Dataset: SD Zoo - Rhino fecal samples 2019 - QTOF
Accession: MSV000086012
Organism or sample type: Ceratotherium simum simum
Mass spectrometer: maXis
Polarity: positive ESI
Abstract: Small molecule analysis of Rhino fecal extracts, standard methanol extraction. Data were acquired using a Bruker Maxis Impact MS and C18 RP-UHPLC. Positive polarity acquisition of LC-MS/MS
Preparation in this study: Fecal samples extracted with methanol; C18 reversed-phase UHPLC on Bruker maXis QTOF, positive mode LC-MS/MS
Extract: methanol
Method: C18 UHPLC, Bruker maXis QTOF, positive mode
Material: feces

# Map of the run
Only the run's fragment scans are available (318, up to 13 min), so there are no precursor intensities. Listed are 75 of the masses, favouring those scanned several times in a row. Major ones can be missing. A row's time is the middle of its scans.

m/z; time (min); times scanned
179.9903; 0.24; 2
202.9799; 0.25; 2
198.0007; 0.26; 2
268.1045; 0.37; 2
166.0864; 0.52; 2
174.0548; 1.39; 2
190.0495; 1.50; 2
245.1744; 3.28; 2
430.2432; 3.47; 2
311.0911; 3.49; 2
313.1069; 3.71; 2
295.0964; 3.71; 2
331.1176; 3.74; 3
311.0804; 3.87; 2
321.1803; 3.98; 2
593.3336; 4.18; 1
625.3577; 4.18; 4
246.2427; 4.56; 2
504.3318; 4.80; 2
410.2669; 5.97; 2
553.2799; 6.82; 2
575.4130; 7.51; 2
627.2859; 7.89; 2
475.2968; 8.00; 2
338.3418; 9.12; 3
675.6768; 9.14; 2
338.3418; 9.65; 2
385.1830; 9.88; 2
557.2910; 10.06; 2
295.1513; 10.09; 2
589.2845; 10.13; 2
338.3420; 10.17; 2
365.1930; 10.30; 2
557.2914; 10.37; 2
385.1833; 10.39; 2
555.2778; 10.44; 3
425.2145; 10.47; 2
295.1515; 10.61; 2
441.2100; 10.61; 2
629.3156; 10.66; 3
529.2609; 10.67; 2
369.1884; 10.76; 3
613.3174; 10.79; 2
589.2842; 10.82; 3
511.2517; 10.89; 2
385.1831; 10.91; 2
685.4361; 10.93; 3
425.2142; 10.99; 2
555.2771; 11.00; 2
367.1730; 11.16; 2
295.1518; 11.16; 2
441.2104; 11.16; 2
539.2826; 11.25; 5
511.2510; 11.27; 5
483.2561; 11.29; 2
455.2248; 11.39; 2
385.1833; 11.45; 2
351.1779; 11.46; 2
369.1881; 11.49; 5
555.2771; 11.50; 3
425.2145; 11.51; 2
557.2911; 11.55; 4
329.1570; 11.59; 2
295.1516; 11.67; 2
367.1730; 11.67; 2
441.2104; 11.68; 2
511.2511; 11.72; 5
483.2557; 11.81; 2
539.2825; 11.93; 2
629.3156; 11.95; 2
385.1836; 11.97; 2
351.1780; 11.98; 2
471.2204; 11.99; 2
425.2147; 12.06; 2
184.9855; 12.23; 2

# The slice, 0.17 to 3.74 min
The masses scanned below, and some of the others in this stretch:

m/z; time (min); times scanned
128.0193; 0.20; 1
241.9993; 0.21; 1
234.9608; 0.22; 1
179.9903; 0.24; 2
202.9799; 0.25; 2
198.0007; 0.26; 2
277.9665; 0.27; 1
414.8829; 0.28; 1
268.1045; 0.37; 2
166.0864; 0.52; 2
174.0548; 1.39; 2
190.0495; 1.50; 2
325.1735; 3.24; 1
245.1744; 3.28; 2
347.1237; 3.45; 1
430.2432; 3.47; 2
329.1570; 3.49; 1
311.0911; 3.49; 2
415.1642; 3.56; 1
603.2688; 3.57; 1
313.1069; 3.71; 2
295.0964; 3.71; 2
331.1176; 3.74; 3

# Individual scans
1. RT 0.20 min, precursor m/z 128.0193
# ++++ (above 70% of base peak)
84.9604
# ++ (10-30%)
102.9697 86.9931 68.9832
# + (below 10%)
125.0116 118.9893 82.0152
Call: Reads as inorganic or metal-containing ion. Estimated probability 0.80.

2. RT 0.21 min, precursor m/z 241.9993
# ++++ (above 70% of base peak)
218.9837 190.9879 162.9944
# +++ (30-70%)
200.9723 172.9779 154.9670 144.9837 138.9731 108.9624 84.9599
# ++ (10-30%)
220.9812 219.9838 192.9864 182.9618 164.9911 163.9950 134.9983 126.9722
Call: Reads as inorganic or metal-containing ion. Estimated probability 0.80.

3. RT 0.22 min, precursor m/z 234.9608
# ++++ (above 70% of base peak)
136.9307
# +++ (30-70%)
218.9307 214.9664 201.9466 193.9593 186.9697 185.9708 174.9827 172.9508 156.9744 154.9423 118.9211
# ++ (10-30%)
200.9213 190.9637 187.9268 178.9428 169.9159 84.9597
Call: Reads as inorganic or metal-containing ion. This scan alone may not settle the call. Estimated probability 0.78.

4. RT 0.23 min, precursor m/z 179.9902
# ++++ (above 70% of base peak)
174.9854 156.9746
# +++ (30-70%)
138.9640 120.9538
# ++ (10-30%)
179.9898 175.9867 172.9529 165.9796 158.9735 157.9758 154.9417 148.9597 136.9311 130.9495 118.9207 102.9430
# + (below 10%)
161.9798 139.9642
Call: Reads as inorganic or metal-containing ion. Estimated probability 0.80.

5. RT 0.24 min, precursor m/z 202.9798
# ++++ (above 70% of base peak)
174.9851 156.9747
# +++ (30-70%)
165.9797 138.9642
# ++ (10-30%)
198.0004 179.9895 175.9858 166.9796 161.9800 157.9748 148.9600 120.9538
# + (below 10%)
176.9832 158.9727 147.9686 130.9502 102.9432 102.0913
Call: Reads as inorganic or metal-containing ion. Estimated probability 0.80.

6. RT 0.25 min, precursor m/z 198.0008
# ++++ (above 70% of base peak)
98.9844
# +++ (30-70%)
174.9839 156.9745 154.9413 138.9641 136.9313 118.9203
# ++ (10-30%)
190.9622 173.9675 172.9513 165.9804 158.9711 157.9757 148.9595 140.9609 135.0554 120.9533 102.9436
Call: Reads as inorganic or metal-containing ion. Estimated probability 0.80.

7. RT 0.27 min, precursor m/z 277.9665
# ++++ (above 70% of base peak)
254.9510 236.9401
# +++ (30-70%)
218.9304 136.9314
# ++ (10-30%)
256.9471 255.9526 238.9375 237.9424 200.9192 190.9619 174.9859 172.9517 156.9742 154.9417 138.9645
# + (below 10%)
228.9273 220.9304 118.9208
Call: Reads as inorganic or metal-containing ion. Estimated probability 0.80.

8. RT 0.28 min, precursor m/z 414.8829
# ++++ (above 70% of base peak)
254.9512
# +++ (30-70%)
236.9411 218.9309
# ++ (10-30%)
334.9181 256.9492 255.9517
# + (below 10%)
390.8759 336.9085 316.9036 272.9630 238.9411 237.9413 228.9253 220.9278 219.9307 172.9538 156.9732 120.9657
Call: Reads as inorganic or metal-containing ion. Estimated probability 0.80.

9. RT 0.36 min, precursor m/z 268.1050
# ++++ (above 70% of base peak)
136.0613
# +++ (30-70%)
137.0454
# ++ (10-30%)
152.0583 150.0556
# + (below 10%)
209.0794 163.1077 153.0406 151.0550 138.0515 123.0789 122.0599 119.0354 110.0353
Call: Tentatively Adenosine, Nc1ncnc2c1ncn2C1OC(CO)C(O)C1O (C10H13N5O4, [M+H]+). Estimated probability 0.65.
Fragment ions:
110.0353 C4H4N3O+
119.0354 C5H3N4+
136.0613 C5H6N5+
150.0556 C8H8NO2+
153.0406 C5H5N4O2+
Chance of each structure for C10H13N5O4 [M+H]+:
65% Adenosine, Nc1ncnc2c1ncn2C1OC(CO)C(O)C1O
3% 2'-Deoxyguanosine, N=c1nc(O)c2ncn(C3CC(O)C(CO)O3)c2[nH]1
32% not listed

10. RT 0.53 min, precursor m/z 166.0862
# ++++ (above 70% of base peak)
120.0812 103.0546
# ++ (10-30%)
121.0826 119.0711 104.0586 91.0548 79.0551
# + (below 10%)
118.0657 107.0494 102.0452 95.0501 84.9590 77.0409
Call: Tentatively Phenylalanine, NC(Cc1ccccc1)C(=O)O (C9H11NO2, [M+H]+). Estimated probability 0.67.
Fragment ions:
79.0551 C6H7+ (C3H5NO2 lost)
91.0548 C7H7+ (C2H5NO2 lost)
95.0501 C6H7O+ (C3H5NO lost)
103.0546 C8H7+ (CH5NO2 lost)
107.0494 C7H7O+ (C2H5NO lost)
118.0657 C8H8N+ (CH4O2 lost)
120.0812 C8H10N+ (CH2O2 lost)
Chance of each structure for C9H11NO2 [M+H]+:
67% Phenylalanine, NC(Cc1ccccc1)C(=O)O
33% not listed

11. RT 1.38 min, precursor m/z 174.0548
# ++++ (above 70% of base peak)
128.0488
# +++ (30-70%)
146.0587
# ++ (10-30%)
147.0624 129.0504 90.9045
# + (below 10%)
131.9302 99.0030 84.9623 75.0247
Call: C10H8NO2+; most likely C10H7NO2 as [M+H]+. No structure assigned. This scan alone may not settle the call. Estimated probability 0.88.
Fragment ions:
128.0488 C9H6N+ (CH2O2 lost)
Chance of each structure for C10H7NO2 [M+H]+:
38% 2-quinolinecarboxylic acid, O=C(O)c1ccc2ccccc2n1
62% not listed

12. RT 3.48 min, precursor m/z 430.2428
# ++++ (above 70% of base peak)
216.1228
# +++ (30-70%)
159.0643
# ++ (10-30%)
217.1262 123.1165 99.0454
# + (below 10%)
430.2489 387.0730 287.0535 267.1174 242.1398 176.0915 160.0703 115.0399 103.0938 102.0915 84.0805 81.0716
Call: Likely COC(=O)CCC(=O)OCCN1C(C)(C)CC(OC(=O)CCC(=O)OC)CC1(C)C (C21H35NO8, [M+H]+). Estimated probability 0.78. Class: Carboxylic acids and derivatives.
Fragment ions:
84.0805 C5H10N+ tetrahydropyridinium (piperidine type)
102.0915 C5H12NO+
115.0399 C5H7O3+ (*C(=O)CCC(=O)OC)
123.1165 C9H15+
159.0643 C7H11O4+ (*CCOC(=O)CCC(=O)OC)
216.1228 C10H18NO4+
242.1398 C12H20NO4+
430.2489 precursor
Chance of each structure for C21H35NO8 [M+H]+:
78% COC(=O)CCC(=O)OCCN1C(C)(C)CC(OC(=O)CCC(=O)OC)CC1(C)C
22% not listed

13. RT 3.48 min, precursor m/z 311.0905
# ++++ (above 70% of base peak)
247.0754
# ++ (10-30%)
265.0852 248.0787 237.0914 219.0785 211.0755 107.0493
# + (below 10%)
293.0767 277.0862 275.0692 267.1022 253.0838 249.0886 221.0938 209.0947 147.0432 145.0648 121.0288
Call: C18H15O5+; most likely C18H14O5 as [M+H]+. No structure assigned. Estimated probability 0.88.
Fragment ions:
107.0493 C7H7O+
121.0288 C7H5O2+
145.0648 C10H9O+
147.0432 C9H7O2+
211.0755 C14H11O2+
237.0914 C16H13O2+ (C2H2O3 lost)
247.0754 C17H11O2+ (CH2O2 + H2O lost)
265.0852 C17H13O3+ (CH2O2 lost)
267.1022 C17H15O3+ (CO2 lost)
275.0692 C18H11O3+ (2 H2O lost)

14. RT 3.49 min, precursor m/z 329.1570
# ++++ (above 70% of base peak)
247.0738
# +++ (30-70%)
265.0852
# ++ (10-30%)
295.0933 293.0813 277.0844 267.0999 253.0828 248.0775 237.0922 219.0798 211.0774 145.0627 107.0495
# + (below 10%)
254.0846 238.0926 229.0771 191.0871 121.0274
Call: Unassigned.

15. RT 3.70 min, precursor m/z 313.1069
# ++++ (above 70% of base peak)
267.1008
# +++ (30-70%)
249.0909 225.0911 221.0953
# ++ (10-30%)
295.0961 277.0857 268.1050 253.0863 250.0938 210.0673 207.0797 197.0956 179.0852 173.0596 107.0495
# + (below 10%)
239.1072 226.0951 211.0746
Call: C18H17O5+; most likely C18H16O5 as [M+H]+. No structure assigned. Estimated probability 0.90.
Fragment ions:
107.0495 C7H7O+
173.0596 C11H9O2+
179.0852 C14H11+
197.0956 C14H13O+
207.0797 C15H11O+
211.0746 C14H11O2+
221.0953 C16H13O+ (C2H4O4 lost)
225.0911 C15H13O2+ (C3H4O3 lost)
239.1072 C16H15O2+ (C2H2O3 lost)
249.0909 C17H13O2+ (CH2O2 + H2O lost)
253.0863 C16H13O3+ (C2H4O2 lost)
267.1008 C17H15O3+ (CH2O2 lost)
277.0857 C18H13O3+ (2 H2O lost)
295.0961 C18H15O4+ (H2O lost)

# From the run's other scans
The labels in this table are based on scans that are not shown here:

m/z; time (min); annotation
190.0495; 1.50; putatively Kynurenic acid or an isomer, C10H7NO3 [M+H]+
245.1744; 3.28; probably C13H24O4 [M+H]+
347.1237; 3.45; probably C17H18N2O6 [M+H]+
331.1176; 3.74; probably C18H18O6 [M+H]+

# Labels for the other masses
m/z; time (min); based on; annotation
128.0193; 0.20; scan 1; probably an inorganic or metal-containing ion
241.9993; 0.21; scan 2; probably an inorganic or metal-containing ion
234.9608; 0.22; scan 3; probably an inorganic or metal-containing ion
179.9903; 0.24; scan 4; probably an inorganic or metal-containing ion
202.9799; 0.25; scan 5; probably an inorganic or metal-containing ion
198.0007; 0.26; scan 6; probably an inorganic or metal-containing ion
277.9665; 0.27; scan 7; probably an inorganic or metal-containing ion
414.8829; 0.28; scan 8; probably an inorganic or metal-containing ion
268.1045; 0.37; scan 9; tentatively Adenosine, C10H13N5O4 [M+H]+
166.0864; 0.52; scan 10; tentatively Phenylalanine, C9H11NO2 [M+H]+
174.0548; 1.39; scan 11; probably C10H7NO2 [M+H]+
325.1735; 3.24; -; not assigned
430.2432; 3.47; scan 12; likely COC(=O)CCC(=O)OCCN1C(C)(C)CC(OC(=O)CCC(=O)OC)CC1(C)C, C21H35NO8 [M+H]+, usually a lab contaminant
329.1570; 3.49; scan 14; not assigned
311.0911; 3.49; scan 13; probably C18H14O5 [M+H]+
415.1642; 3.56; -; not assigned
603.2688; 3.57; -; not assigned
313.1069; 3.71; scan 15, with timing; probably [M+H-H2O]+ of the molecule that gives 331.1176 (C18H18O6)
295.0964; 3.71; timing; probably [M+H-2H2O]+ of the molecule that gives 331.1176 (C18H18O6)

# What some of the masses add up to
- At 3.74 min, 3 masses probably come from one molecule, C18H18O6: 331.1176 [M+H]+, 313.1069 [M+H-H2O]+ and 295.0964 [M+H-2H2O]+.